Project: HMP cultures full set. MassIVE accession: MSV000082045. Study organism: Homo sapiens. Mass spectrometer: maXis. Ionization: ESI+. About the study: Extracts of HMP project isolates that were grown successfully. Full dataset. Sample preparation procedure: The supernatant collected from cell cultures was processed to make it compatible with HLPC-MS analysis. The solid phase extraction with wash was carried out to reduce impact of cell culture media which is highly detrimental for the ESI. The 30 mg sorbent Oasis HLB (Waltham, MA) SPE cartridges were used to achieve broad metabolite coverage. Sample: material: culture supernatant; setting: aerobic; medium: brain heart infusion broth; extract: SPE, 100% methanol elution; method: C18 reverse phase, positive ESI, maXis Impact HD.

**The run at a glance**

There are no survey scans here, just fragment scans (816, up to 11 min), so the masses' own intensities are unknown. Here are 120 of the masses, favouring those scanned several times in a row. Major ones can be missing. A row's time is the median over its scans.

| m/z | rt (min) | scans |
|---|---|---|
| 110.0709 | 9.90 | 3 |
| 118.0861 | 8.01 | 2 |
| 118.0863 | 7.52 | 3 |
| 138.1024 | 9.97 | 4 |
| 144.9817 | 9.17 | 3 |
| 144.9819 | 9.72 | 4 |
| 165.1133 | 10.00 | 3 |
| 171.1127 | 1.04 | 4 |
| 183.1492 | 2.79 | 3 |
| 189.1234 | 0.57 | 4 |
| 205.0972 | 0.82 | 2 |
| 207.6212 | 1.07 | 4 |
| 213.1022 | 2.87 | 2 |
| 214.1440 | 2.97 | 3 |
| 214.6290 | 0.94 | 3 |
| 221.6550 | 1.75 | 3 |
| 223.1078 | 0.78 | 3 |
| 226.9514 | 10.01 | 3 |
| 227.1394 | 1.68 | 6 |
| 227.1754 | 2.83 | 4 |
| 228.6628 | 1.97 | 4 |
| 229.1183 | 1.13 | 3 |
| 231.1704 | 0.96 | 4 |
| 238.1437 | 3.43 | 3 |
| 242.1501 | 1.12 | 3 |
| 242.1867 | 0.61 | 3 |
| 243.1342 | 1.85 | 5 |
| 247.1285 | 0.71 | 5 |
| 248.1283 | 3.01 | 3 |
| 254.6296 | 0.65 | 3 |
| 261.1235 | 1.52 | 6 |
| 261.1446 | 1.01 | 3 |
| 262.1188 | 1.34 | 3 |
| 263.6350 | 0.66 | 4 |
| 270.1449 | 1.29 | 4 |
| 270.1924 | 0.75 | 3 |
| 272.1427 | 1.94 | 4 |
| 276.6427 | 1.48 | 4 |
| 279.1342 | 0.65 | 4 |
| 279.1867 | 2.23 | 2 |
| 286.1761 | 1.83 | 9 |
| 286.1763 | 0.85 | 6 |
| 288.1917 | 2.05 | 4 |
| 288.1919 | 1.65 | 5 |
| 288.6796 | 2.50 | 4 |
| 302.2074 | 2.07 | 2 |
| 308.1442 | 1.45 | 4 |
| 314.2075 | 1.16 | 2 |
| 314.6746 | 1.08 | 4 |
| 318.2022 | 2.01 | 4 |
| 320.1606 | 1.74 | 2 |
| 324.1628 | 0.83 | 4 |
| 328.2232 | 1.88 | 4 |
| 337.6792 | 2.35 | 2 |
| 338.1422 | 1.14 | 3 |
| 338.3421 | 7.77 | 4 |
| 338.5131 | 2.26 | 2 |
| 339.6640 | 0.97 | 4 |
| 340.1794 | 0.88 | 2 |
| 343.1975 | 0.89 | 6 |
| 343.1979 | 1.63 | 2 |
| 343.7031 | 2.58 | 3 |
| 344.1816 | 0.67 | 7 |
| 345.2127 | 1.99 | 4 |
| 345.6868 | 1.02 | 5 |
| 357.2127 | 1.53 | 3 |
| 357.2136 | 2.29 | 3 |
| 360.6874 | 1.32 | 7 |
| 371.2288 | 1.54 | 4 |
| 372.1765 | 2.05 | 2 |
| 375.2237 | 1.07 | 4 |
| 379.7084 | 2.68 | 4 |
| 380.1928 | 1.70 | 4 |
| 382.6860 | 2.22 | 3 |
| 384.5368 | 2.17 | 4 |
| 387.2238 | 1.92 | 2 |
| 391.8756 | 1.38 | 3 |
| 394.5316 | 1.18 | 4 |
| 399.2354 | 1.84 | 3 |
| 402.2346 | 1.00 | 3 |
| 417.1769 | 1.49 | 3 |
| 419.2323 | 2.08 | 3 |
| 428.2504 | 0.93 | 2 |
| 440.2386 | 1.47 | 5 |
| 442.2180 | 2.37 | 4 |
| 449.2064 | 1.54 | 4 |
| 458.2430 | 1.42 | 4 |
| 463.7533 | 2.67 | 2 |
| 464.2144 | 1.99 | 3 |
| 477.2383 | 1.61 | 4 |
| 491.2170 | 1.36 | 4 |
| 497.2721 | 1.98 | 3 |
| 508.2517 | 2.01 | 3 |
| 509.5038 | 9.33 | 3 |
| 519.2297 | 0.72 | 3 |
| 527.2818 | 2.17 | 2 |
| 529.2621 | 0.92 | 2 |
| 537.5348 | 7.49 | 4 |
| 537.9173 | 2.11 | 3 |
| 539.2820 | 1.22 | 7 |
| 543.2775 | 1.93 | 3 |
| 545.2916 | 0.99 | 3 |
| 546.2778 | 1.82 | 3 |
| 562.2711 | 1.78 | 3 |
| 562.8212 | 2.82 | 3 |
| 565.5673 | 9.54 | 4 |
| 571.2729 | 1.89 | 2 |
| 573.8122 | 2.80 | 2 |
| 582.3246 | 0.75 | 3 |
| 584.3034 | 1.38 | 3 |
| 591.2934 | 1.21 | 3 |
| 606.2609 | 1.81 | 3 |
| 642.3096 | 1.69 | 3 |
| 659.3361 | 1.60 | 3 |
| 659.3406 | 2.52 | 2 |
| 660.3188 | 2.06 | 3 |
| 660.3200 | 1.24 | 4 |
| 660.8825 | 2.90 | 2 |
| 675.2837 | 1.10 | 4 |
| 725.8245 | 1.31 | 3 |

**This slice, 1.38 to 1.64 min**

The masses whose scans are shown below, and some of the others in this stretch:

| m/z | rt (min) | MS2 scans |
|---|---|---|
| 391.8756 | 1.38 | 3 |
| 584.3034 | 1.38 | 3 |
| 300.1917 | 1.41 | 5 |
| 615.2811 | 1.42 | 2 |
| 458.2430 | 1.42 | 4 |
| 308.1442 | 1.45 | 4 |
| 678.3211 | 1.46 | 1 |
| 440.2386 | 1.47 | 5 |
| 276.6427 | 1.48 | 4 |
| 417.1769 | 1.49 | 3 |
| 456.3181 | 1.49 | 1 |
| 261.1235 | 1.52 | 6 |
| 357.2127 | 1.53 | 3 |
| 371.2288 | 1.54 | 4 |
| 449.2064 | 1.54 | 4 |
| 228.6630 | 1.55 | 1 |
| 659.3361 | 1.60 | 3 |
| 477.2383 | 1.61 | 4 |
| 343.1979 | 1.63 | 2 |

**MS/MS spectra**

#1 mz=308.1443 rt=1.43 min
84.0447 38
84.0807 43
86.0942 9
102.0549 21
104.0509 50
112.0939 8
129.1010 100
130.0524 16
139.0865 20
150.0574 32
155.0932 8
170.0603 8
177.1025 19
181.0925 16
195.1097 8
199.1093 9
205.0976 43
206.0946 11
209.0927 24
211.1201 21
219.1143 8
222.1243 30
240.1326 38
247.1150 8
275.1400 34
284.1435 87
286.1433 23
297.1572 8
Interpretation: Low-mass fragments fit 102.0549 C4H8NO2+, 84.0807 C5H10N+, 84.0447 C4H6NO+. Commonly read as 84.0807 (lysine or pipecolate immonium), 84.0447 (glutamate or glutamine fragment), though other structures fit. No confident formula. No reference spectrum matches.

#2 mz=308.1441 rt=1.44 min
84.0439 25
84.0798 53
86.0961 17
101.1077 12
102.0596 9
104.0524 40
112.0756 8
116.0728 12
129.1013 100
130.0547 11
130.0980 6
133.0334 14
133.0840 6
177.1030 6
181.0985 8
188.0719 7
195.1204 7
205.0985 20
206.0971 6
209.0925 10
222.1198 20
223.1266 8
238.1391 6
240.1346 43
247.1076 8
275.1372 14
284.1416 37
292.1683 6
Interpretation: Low-mass fragments fit 101.1077 C5H13N2+, 86.0961 C5H12N+, 84.0798 C5H10N+, 84.0439 C4H6NO+. Commonly read as 86.0961 (leucine or isoleucine immonium), 84.0798 (lysine or pipecolate immonium), 84.0439 (glutamate or glutamine fragment), though other structures fit. No confident formula. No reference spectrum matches.

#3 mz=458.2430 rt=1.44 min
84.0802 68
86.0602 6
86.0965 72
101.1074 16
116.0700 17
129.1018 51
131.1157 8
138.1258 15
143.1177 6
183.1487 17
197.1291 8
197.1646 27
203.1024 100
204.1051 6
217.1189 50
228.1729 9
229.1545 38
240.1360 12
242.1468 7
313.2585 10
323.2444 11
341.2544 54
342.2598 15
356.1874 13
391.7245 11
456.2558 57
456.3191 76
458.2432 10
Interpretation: Low-mass fragments fit 116.0700 C5H10NO2+, 101.1074 C5H13N2+, 86.0965 C5H12N+, 86.0602 C4H8NO+, 84.0802 C5H10N+. Commonly read as 86.0965 (leucine or isoleucine immonium), 84.0802 (lysine or pipecolate immonium), though other structures fit. No confident formula. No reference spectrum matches.

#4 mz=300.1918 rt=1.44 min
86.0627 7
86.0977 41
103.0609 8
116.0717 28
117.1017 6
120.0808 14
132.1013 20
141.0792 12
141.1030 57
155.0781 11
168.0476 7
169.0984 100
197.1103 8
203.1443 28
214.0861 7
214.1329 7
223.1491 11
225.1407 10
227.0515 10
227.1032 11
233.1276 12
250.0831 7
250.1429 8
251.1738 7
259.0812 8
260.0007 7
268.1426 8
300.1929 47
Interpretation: Tentative composition C14H26N3O4+. This scan alone may not settle the call.

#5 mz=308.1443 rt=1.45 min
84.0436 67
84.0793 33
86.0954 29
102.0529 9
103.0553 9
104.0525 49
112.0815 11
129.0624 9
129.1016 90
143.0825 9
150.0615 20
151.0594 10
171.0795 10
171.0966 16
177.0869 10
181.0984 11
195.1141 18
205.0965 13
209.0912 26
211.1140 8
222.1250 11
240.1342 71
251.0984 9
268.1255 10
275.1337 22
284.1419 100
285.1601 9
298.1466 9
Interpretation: Low-mass fragments fit 86.0954 C5H12N+, 84.0793 C5H10N+. Commonly read as 86.0954 (leucine or isoleucine immonium), 84.0793 (lysine or pipecolate immonium), though other structures fit. No confident formula. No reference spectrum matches.

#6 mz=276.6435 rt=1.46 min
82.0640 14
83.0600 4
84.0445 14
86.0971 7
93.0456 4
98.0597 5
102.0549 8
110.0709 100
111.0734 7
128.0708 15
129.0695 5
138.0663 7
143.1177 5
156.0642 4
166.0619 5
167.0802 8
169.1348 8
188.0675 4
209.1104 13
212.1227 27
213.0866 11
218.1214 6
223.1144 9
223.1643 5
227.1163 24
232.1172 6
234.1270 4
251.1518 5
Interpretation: No confident formula. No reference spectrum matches.

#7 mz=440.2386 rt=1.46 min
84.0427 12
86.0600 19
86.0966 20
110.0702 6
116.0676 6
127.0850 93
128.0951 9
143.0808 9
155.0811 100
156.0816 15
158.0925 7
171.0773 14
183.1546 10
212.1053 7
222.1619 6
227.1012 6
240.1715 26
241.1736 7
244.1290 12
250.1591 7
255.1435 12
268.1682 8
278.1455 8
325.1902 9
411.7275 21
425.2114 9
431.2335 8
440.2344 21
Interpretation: Low-mass fragments fit 86.0966 C5H12N+, 86.0600 C4H8NO+. Commonly read as 86.0966 (leucine or isoleucine immonium), though other structures fit. Formula candidates: C21H34N3O7+ 0.10. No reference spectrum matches.

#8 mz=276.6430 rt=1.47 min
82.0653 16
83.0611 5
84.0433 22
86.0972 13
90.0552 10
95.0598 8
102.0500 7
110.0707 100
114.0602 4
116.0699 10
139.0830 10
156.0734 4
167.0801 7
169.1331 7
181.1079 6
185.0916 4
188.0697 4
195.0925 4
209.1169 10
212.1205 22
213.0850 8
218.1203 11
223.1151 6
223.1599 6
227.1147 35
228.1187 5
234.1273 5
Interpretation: No confident formula. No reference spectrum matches.

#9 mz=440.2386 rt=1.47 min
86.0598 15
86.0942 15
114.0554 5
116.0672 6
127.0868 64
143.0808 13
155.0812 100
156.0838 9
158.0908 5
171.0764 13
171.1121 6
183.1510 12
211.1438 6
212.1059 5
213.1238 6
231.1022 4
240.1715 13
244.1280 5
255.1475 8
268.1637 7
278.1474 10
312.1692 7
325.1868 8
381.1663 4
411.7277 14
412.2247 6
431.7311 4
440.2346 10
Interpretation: Low-mass fragments fit 127.0868 C6H11N2O+, 86.0598 C4H8NO+. No confident formula. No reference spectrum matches.

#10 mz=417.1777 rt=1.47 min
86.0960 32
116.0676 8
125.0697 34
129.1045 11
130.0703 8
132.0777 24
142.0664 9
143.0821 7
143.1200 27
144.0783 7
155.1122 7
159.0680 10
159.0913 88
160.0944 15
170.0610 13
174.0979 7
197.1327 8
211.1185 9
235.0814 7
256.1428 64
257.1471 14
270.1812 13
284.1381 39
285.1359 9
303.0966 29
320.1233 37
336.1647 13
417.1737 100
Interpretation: [M+H]+ of C20H24N4O6; a weak lead is O=C(O)CC(NC(=O)C(Cc1c[nH]c2ccccc12)NC(=O)C1CCCN1)C(=O)O or something close to it. This scan alone may not settle the call.
Peak formulas, by exact mass:
417.1737 precursor
336.1647 C17H24N2O5+•
320.1233 C15H18N3O5+ (C5H7NO lost)
303.0966 C15H15N2O5+
284.1381 C16H18N3O2+
270.1812 C16H22N4+•
256.1428 C15H18N3O+
235.0814 C10H11N4O3+
197.1327 C15H17+
159.0913 C10H11N2+
159.0680 C10H9NO+•
143.0821 C6H11N2O2+
125.0697 C6H9N2O+
86.0960 C5H12N+

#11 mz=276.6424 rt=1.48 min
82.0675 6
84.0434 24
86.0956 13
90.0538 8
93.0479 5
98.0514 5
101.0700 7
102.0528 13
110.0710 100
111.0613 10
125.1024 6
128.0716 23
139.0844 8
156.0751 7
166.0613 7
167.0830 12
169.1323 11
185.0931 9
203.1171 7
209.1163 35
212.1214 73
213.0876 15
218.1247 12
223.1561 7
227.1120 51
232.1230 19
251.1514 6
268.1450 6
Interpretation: No confident formula. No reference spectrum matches.

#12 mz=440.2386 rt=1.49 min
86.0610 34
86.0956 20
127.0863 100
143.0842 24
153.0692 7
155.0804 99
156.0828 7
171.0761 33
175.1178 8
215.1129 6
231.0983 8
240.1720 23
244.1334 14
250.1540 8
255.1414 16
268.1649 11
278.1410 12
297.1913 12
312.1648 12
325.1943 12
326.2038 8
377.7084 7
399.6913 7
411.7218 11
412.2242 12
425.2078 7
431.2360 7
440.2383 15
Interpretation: Low-mass fragments fit 86.0956 C5H12N+, 86.0610 C4H8NO+. Commonly read as 86.0956 (leucine or isoleucine immonium), though other structures fit. Formula candidates: C21H34N3O7+ 0.11. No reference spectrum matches.

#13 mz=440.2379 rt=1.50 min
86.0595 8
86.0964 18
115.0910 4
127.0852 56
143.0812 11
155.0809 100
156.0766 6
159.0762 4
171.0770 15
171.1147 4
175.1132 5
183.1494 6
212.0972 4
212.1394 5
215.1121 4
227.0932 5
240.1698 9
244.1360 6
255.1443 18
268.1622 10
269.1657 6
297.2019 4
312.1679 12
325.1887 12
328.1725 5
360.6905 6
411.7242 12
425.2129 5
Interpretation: Low-mass fragments fit 86.0964 C5H12N+, 86.0595 C4H8NO+. Commonly read as 86.0964 (leucine or isoleucine immonium), though other structures fit. Formula candidates: C21H34N3O7+ 0.12. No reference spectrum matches.

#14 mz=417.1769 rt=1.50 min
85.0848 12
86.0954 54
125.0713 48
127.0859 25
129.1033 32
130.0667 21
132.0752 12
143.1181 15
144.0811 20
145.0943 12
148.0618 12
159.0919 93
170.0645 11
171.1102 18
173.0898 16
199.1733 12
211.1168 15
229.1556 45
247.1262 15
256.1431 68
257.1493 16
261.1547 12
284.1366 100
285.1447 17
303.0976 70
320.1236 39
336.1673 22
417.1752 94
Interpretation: Likely formula C20H24N4O6 ([M+H]+, ion C20H25N4O6+).
Structure candidates for C20H24N4O6 [M+H]+, most likely first:
O=C(O)CC(NC(=O)C(Cc1c[nH]c2ccccc12)NC(=O)C1CCCN1)C(=O)O (20%)
NC(Cc1c[nH]c2ccccc12)C(=O)N1CCCC1C(=O)NC(CC(=O)O)C(=O)O (10%)
other (70%)
Peak formulas, by exact mass:
417.1752 precursor
320.1236 C15H18N3O5+ (C5H7NO lost)
303.0976 C15H15N2O5+
285.1447 C13H21N2O5+
256.1431 C15H18N3O+
247.1262 C10H19N2O5+
170.0645 C4H12NO6+
159.0919 C10H11N2+
148.0618 C8H8N2O+•
144.0811 C10H10N+
143.1181 C7H15N2O+
132.0752 C4H10N3O2+
127.0859 C6H11N2O+
125.0713 C6H9N2O+
86.0954 C5H12N+

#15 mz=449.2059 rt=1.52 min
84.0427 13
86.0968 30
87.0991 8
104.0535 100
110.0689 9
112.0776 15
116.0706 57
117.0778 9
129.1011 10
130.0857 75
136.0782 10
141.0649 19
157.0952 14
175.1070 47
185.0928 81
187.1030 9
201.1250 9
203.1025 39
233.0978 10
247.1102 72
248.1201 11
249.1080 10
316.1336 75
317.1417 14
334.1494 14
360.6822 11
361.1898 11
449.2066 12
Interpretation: Likely CSCCC(NC(=O)C(NC(=O)C(N)C(C)O)C(C)O)C(=O)N1CCCC1C(=O)O or a close isomer (C18H32N4O7S, [M+H]+). Likely class: Carboxylic acids and derivatives.
Peak formulas, by exact mass:
449.2066 precursor
361.1898 C15H29N4O4S+ (C3H4O3 lost)
249.1080 C9H17N2O6+
247.1102 C10H19N2O3S+
233.0978 C14H17OS+
203.1025 C8H15N2O4+
185.0928 C8H13N2O3+
175.1070 C7H15N2O3+
141.0649 C6H9N2O2+
136.0782 C5H14NOS+
130.0857 C6H12NO2+
129.1011 C6H13N2O+
116.0706 C5H10NO2+
104.0535 C4H10NS+
86.0968 C5H12N+

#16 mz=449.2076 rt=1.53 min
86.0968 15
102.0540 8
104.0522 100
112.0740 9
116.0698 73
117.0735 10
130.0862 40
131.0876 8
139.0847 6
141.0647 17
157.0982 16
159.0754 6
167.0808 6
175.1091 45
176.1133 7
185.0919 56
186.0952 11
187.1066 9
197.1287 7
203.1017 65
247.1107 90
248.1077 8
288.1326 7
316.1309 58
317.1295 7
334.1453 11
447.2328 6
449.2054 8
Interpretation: Likely CSCCC(NC(=O)C(NC(=O)C(N)C(C)O)C(C)O)C(=O)N1CCCC1C(=O)O or a close isomer (C18H32N4O7S, [M+H]+). Likely class: Carboxylic acids and derivatives.
Peak formulas, by exact mass:
449.2054 precursor
317.1295 C17H21N2O2S+
316.1309 C13H22N3O4S+
288.1326 C15H18N3O3+
247.1107 C10H19N2O3S+
203.1017 C8H15N2O4+
197.1287 C10H17N2O2+
187.1066 C8H15N2O3+
185.0919 C8H13N2O3+
175.1091 C10H13N3+•
167.0808 C8H11N2O2+
159.0754 C6H11N2O3+
141.0647 C6H9N2O2+
130.0862 C6H12NO2+
116.0698 C5H10NO2+
104.0522 C4H10NS+
102.0540 C4H8NO2+
86.0968 C5H12N+

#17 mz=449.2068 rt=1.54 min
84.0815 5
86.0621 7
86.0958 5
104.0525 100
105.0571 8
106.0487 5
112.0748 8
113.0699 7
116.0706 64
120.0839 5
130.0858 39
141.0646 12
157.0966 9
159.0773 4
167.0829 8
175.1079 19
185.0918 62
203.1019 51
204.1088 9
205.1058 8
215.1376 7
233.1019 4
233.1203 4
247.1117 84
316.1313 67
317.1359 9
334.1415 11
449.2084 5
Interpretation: Likely CSCCC(NC(=O)C(NC(=O)C(N)C(C)O)C(C)O)C(=O)N1CCCC1C(=O)O or a close isomer (C18H32N4O7S, [M+H]+). Likely class: Carboxylic acids and derivatives.
Peak formulas, by exact mass:
449.2084 precursor
334.1415 C13H24N3O5S+
316.1313 C13H22N3O4S+
247.1117 C10H19N2O3S+
215.1376 C10H19N2O3+
203.1019 C8H15N2O4+
185.0918 C8H13N2O3+
175.1079 C7H15N2O3+
157.0966 C7H13N2O2+
141.0646 C6H9N2O2+
130.0858 C6H12NO2+
116.0706 C5H10NO2+
113.0699 C5H9N2O+
112.0748 C6H10NO+
106.0487 C3H8NO3+
104.0525 C4H10NS+
86.0958 C5H12N+
84.0815 C5H10N+

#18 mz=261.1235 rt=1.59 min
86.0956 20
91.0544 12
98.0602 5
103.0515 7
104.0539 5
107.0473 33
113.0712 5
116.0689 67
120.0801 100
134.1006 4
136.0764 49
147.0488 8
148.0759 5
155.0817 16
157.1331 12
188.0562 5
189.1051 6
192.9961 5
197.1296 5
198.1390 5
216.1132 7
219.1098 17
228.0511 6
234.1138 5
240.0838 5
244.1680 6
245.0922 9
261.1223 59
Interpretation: Likely cyclo(tyrosyl-prolyl), O=C1NC(Cc2ccc(O)cc2)C(=O)N2CCCC12 or a close isomer (C14H16N2O3, [M+H]+). Likely class: Carboxylic acids and derivatives.
Peak formulas, by exact mass:
261.1223 precursor
245.0922 C13H13N2O3+ (CH4 lost)
155.0817 C7H11N2O2+
148.0759 C9H10NO+
136.0764 C8H10NO+
113.0712 C5H9N2O+
98.0602 C5H8NO+
91.0544 C7H7+
86.0956 C5H12N+

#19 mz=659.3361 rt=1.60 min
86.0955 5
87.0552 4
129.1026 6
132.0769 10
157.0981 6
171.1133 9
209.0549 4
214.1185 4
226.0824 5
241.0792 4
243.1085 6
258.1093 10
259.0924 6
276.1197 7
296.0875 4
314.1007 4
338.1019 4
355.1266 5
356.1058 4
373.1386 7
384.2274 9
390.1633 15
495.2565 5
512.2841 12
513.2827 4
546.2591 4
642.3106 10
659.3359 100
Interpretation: Likely formula C27H46N8O11 ([M+H]+, ion C27H47N8O11+). This scan alone may not settle the call.
Peak formulas, by exact mass:
659.3359 precursor
642.3106 C27H44N7O11+ (NH3 lost)
546.2591 C22H38N6O10+•
384.2274 C22H30N3O3+
373.1386 C8H21N8O9+
214.1185 C9H16N3O3+
171.1133 C8H15N2O2+
132.0769 C4H10N3O2+
129.1026 C6H13N2O+
87.0552 C3H7N2O+
86.0955 C5H12N+

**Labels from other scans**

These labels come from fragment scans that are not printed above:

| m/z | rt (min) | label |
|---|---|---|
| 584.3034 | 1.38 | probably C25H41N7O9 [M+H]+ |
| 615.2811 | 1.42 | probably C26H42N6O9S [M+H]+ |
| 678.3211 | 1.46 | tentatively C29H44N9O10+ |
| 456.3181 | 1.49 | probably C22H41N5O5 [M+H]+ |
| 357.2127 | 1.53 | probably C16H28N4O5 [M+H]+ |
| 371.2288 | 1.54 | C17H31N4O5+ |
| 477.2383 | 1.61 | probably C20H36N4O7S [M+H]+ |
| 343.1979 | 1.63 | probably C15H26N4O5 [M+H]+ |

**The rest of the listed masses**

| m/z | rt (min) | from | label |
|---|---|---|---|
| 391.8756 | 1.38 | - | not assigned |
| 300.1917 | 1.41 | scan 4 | tentatively C14H26N3O4+ |
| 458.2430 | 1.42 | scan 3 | not assigned |
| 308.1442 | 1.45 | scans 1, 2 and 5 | not assigned |
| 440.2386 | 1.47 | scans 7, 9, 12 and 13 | not assigned |
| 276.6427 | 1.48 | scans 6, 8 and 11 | not assigned |
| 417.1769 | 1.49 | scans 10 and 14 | tentatively O=C(O)CC(NC(=O)C(Cc1c[nH]c2ccccc12)NC(=O)C1CCCN1)C(=O)O or an isomer, C20H24N4O6 [M+H]+ |
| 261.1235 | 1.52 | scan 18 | likely cyclo(tyrosyl-prolyl) or an isomer, C14H16N2O3 [M+H]+ |
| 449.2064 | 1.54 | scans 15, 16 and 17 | likely CSCCC(NC(=O)C(NC(=O)C(N)C(C)O)C(C)O)C(=O)N1CCCC1C(=O)O or an isomer, C18H32N4O7S [M+H]+ |
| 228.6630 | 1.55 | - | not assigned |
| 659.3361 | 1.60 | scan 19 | probably C27H46N8O11 [M+H]+ |